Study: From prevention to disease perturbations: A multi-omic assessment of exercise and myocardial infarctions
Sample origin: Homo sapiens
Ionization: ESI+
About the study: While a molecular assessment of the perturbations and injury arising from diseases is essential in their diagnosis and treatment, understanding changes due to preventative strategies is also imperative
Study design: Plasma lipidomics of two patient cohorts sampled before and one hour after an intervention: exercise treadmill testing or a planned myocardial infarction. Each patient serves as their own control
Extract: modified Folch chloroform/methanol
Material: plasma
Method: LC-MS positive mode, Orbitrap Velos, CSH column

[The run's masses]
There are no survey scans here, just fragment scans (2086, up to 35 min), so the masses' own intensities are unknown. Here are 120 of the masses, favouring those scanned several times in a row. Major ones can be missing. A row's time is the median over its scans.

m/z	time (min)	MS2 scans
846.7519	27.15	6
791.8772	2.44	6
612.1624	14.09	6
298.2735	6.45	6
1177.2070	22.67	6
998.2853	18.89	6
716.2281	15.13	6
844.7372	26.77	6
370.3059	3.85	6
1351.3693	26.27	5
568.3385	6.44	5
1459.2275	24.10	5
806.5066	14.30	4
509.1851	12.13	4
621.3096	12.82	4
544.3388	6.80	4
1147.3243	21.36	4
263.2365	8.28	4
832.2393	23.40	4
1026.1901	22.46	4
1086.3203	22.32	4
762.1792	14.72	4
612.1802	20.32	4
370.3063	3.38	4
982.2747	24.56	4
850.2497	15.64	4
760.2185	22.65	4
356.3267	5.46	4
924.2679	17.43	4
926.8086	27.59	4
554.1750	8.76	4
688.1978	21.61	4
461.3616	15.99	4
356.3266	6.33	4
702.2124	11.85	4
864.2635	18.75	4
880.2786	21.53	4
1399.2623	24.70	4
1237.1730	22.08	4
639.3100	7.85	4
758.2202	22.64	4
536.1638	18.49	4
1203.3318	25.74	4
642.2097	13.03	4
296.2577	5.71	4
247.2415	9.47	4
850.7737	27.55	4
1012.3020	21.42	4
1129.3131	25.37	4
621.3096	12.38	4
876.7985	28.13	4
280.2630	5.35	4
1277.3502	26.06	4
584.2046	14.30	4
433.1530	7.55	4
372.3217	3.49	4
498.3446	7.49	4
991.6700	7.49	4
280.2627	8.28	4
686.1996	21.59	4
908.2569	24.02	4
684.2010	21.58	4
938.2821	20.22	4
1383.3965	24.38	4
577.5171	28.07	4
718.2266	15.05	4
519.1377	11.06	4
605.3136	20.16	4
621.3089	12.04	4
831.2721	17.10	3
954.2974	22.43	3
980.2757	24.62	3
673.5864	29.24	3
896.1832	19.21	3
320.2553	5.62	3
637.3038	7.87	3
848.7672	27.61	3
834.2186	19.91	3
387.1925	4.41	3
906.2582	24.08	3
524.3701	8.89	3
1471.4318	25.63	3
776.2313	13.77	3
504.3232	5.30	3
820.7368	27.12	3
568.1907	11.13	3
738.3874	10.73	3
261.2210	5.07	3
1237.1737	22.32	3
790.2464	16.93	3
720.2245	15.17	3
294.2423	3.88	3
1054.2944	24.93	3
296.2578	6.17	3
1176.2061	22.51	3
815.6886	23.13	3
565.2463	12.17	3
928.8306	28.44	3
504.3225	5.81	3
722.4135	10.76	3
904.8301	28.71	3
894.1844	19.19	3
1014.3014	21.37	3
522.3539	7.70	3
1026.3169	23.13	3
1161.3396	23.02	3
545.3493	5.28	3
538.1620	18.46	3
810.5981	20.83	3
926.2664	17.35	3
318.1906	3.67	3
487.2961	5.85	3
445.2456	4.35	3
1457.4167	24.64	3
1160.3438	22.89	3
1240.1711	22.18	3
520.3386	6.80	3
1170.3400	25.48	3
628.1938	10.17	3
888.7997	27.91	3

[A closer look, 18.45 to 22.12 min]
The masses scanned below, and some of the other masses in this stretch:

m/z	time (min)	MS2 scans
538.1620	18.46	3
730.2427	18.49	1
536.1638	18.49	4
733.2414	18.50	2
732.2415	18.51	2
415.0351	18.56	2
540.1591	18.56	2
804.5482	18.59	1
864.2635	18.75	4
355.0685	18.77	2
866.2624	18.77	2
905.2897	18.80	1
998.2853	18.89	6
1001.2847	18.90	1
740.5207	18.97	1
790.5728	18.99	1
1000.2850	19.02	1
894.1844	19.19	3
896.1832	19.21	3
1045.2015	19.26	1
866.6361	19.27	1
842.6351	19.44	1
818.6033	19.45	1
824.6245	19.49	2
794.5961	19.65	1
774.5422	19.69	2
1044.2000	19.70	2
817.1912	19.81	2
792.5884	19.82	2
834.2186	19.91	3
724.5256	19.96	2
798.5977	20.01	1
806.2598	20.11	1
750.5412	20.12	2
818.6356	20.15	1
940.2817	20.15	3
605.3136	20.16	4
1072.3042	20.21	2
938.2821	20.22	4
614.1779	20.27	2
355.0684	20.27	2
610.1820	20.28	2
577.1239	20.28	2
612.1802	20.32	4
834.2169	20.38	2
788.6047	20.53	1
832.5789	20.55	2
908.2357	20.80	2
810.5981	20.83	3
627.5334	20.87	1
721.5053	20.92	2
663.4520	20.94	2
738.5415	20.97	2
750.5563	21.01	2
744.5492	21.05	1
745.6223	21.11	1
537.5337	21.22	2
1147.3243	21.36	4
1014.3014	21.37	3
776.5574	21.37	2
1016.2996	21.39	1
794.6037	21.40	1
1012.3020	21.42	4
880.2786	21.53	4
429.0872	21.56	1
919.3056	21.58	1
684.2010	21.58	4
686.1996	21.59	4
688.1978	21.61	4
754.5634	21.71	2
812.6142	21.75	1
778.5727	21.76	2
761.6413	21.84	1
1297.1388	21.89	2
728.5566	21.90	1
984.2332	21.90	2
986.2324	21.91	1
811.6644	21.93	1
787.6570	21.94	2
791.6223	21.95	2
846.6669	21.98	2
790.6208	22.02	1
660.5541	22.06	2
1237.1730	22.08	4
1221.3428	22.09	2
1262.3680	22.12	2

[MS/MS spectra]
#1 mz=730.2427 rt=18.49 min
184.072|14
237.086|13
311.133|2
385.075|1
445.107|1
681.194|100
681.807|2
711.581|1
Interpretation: Tentative formulas, best first: C34H40N3O15+ 0.12. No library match.

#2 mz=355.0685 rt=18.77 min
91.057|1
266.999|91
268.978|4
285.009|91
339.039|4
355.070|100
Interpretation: Likely siloxane background ion. Estimated probability 0.95.

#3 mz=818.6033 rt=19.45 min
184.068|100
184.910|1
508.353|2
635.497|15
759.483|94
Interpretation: Ion formula probably C48H85NO7P+. Some main peaks are unassigned, so the spectrum may be mixed.

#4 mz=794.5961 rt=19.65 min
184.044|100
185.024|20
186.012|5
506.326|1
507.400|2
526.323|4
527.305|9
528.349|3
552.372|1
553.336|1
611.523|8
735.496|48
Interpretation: Ion formula probably C46H83NO7P+. What was isolated is the M+2 isotope of that ion. Estimated probability 0.53.

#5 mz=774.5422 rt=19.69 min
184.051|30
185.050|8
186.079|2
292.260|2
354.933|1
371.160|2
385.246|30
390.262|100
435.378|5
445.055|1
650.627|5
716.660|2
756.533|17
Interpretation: Ion formula probably C45H77NO7P+. This scan alone may not settle the call.

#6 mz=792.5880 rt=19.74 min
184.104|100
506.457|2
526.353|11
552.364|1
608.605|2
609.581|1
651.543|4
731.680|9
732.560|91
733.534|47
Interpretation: Ion formula probably C46H83NO7P+. This scan alone may not settle the call. Some main peaks are unassigned, so the spectrum may be mixed.

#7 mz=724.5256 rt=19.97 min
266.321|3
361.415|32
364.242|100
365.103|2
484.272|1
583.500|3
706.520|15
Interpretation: Ion formula probably C41H75NO7P+. This scan alone may not settle the call.

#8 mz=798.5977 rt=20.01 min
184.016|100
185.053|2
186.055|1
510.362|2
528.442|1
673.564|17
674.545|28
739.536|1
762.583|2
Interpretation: Ion formula probably C45H85NO8P+. This scan alone may not settle the call. Estimated probability 0.82.
Fragment ions: 184.016 C7H7NO3P+; 673.564 C42H75NO5+•

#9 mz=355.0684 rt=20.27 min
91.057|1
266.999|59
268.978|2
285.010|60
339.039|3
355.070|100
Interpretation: Likely siloxane background ion. Estimated probability 0.95.

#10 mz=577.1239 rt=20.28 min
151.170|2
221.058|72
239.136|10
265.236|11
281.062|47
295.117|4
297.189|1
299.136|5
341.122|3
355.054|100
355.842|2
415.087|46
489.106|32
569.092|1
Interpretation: Likely siloxane background ion. This scan alone may not settle the call. Estimated probability 0.93.

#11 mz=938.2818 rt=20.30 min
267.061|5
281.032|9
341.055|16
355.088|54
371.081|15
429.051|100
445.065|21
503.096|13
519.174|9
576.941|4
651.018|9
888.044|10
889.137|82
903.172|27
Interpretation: Likely siloxane background ion. This scan alone may not settle the call. Estimated probability 0.93.

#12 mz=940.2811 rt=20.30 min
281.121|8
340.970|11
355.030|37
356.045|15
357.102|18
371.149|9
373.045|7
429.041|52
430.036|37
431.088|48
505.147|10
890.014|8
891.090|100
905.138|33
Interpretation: Likely siloxane background ion. This scan alone may not settle the call. Estimated probability 0.93.

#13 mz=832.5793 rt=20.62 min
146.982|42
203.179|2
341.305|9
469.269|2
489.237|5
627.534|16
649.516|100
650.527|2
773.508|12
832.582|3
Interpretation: Tentatively the lipid PC 38:4 (C46H84NO8P, [M+Na]+). Estimated probability 0.50.
Fragment ions: 146.982 C2H5NaO4P+; 341.305 C21H41O3+; 489.237 C25H39NaO6P+; 773.508 C43H75NaO8P+ (loss of C3H9N); 832.582 C46H84NNaO8P+ precursor

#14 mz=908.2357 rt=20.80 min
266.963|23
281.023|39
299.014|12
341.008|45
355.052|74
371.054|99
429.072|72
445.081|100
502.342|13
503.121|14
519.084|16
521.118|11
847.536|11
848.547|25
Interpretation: Likely siloxane background ion. This scan alone may not settle the call. Estimated probability 0.93.

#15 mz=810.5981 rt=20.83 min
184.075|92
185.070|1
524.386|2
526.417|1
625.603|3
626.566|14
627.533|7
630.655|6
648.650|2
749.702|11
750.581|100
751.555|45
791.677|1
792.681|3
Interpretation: Likely the lipid PC 38:4 (C46H84NO8P, [M+H]+). This scan alone may not settle the call. Estimated probability 0.70.
Fragment ions: 184.075 C12H10NO+; 627.533 C41H71O4+; 630.655 C43H84NO+; 750.581 C44H81NO6P+ (loss of C2H4O2)

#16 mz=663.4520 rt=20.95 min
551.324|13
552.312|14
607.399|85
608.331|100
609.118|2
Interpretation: The ion is C42H64O4P+. This scan alone may not settle the call. Some main peaks are unassigned, so the spectrum may be mixed.

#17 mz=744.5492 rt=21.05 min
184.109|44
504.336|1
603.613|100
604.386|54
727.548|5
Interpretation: Ion formula probably C41H79NO8P+. This scan alone may not settle the call. Some main peaks are unassigned, so the spectrum may be mixed.

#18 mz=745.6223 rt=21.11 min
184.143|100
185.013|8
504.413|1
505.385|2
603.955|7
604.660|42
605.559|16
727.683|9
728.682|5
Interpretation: Ion formula probably C42H86N2O6P+. This scan alone may not settle the call. Some main peaks are unassigned, so the spectrum may be mixed.

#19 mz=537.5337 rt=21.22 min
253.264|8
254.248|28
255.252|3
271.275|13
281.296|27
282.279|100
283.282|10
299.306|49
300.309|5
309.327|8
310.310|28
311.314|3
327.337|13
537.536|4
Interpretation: Tentatively N-[2-(hexadecanoylamino)ethyl]hexadecanamide, CCCCCCCCCCCCCCCC(=O)NCCNC(=O)CCCCCCCCCCCCCCC or a related isomer (C34H68N2O2, [M+H]+). Estimated probability 0.56. Likely class: Fatty Acyls.
Fragment ions: 253.264 C16H33N2+; 254.248 C16H32NO+; 271.275 C16H35N2O+; 281.296 C18H37N2+; 282.279 C18H36NO+; 299.306 C18H39N2O+; 309.327 C20H41N2+; 310.310 C20H40NO+; 327.337 C20H43N2O+; 537.536 C34H69N2O2+ precursor

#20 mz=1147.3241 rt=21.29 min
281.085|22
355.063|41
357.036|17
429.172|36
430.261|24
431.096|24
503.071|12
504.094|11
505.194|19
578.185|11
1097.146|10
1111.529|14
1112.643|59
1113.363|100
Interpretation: Ion formula probably C54H60NaO26+. Estimated probability 0.54.
Fragment ions: 281.085 C8H18NaO9+; 355.063 C13H16NaO10+; 357.036 C19H10NaO6+; 429.172 C18H30NaO10+

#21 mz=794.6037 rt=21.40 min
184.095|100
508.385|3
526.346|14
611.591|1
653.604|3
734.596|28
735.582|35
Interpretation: Ion formula probably C46H85NO7P+.

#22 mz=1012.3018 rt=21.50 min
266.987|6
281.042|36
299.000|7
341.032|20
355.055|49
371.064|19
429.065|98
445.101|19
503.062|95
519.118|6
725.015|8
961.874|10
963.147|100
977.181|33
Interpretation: Likely siloxane background ion. This scan alone may not settle the call. Estimated probability 0.93.

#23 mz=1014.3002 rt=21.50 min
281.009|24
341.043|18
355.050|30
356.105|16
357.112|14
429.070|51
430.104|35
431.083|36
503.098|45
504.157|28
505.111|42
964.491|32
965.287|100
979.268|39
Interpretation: Likely siloxane background ion. This scan alone may not settle the call. Estimated probability 0.93.

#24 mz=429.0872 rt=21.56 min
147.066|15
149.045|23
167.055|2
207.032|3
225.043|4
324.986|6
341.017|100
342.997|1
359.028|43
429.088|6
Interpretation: Likely siloxane background ion. Estimated probability 0.95.

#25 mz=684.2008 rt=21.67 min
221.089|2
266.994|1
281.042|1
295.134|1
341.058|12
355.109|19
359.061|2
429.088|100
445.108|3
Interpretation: Likely siloxane background ion. This scan alone may not settle the call. Estimated probability 0.93.

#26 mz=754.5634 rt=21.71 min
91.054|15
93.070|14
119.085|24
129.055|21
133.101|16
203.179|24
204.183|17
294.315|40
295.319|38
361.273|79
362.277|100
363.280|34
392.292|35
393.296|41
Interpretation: Small ions: 133.101 C10H13+, 129.055 C6H9O3+, 119.085 C9H11+, 93.070 C7H9+, 91.054 C7H7+. No formula scored well. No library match.

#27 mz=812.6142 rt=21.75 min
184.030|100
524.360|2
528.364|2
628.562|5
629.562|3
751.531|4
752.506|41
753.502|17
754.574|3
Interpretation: C46H87NO8P+; most likely C46H86NO8P as [M+H]+. No structure assigned. Estimated probability 0.92. Likely class: Glycerophospholipids. This scan alone may not settle the call.

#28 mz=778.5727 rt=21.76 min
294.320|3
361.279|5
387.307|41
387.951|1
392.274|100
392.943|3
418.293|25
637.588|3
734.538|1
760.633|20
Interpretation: The ion is C45H81NO7P+. This scan alone may not settle the call.

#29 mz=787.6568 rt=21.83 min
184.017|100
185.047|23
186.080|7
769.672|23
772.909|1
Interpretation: Ion formula probably C45H90N2O6P+. What was isolated is the M+2 isotope of that ion.

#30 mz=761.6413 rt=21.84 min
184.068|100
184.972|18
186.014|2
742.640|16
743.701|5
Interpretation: Ion formula probably C43H88N2O6P+. What was isolated is the M+2 isotope of that ion.

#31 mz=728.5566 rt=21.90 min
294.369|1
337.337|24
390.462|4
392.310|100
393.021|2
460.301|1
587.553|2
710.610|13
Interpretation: Ion formula probably C41H79NO7P+. This scan alone may not settle the call.

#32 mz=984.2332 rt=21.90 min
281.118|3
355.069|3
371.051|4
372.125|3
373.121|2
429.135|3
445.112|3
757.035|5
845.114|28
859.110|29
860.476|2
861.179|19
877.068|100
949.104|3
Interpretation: Likely siloxane background ion. This scan alone may not settle the call. Estimated probability 0.93.

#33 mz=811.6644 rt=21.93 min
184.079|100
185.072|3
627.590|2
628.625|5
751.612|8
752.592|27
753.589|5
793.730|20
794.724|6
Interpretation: Ion formula probably C47H92N2O6P+. This scan alone may not settle the call. Some main peaks are unassigned, so the spectrum may be mixed.

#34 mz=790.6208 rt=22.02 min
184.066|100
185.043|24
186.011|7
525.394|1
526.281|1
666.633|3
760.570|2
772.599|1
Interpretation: Ion formula probably C44H87NO8P+. What was isolated is the M+2 isotope of that ion.

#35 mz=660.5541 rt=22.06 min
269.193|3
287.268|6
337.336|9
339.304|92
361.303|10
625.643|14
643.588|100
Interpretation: Ion formula probably C41H74NO5+. This scan alone may not settle the call. Some main peaks are unassigned, so the spectrum may be mixed.

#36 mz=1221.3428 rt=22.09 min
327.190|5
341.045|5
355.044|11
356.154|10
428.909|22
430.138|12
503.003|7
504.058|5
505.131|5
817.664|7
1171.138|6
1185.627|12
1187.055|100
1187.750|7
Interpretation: Ion formula probably C62H61O26+. Some main peaks are unassigned, so the spectrum may be mixed.

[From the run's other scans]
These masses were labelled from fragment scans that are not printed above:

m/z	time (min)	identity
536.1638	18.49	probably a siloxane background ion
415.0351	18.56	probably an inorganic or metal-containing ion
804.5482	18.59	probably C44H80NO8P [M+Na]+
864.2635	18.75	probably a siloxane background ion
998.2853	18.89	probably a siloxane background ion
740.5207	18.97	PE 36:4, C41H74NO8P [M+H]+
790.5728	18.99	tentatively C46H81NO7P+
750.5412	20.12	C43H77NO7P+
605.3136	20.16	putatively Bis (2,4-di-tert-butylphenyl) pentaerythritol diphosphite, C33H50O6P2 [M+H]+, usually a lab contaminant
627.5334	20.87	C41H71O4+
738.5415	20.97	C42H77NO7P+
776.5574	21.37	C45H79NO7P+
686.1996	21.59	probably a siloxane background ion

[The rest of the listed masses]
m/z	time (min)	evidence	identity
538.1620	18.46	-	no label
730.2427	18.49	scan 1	no label
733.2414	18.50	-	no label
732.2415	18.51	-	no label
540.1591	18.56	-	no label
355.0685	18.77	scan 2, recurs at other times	probably a siloxane background ion (perhaps background, or a peak's tail)
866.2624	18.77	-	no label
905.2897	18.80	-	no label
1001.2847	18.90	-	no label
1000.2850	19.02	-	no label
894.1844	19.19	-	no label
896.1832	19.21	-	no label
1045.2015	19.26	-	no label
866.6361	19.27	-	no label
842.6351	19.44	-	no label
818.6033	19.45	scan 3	tentatively C48H85NO7P+ (the spectrum may be mixed)
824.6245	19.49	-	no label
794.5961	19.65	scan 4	perhaps an isotope peak of C46H83NO7P+
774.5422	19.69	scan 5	tentatively C45H77NO7P+
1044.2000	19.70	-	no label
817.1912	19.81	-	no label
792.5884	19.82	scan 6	tentatively C46H83NO7P+ (the spectrum may be mixed)
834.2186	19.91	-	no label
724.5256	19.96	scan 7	tentatively C41H75NO7P+
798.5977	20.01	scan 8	tentatively C45H85NO8P+
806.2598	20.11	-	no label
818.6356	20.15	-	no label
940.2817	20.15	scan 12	probably a siloxane background ion
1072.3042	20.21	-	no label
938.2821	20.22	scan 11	probably a siloxane background ion
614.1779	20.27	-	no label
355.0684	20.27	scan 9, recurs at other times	probably a siloxane background ion (perhaps background, or a peak's tail)
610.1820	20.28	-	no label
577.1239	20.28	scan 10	probably a siloxane background ion
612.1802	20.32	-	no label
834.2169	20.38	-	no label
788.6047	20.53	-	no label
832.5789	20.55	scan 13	tentatively PC 38:4, C46H84NO8P [M+Na]+
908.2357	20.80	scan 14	probably a siloxane background ion
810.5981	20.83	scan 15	likely PC 38:4, C46H84NO8P [M+H]+
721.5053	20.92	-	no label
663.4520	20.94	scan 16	probably C42H64O4P+ (the spectrum may be mixed)
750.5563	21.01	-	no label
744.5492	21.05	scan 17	tentatively C41H79NO8P+ (the spectrum may be mixed)
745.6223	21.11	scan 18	tentatively C42H86N2O6P+ (the spectrum may be mixed)
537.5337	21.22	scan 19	tentatively N-[2-(hexadecanoylamino)ethyl]hexadecanamide or an isomer, C34H68N2O2 [M+H]+, usually a lab contaminant
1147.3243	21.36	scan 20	tentatively C54H60NaO26+
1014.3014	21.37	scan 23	probably a siloxane background ion
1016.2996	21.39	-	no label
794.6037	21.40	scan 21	tentatively C46H85NO7P+
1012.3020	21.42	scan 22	probably a siloxane background ion
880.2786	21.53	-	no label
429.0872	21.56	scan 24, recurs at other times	probably a siloxane background ion (perhaps background, or a peak's tail)
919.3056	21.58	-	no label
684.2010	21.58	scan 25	probably a siloxane background ion
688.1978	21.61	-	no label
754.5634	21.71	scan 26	no label
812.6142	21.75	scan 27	probably C46H86NO8P [M+H]+
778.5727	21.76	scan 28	probably C45H81NO7P+
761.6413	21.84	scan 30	perhaps an isotope peak of C43H88N2O6P+
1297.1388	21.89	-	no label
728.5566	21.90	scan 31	tentatively C41H79NO7P+
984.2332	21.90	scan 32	probably a siloxane background ion
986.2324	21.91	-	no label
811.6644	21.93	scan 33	tentatively C47H92N2O6P+ (the spectrum may be mixed)
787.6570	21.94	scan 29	perhaps an isotope peak of C45H90N2O6P+
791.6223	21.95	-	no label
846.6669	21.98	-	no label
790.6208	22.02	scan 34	perhaps an isotope peak of C44H87NO8P+
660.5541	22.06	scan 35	tentatively C41H74NO5+ (the spectrum may be mixed)
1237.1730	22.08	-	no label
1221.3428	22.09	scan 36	tentatively C62H61O26+ (the spectrum may be mixed)
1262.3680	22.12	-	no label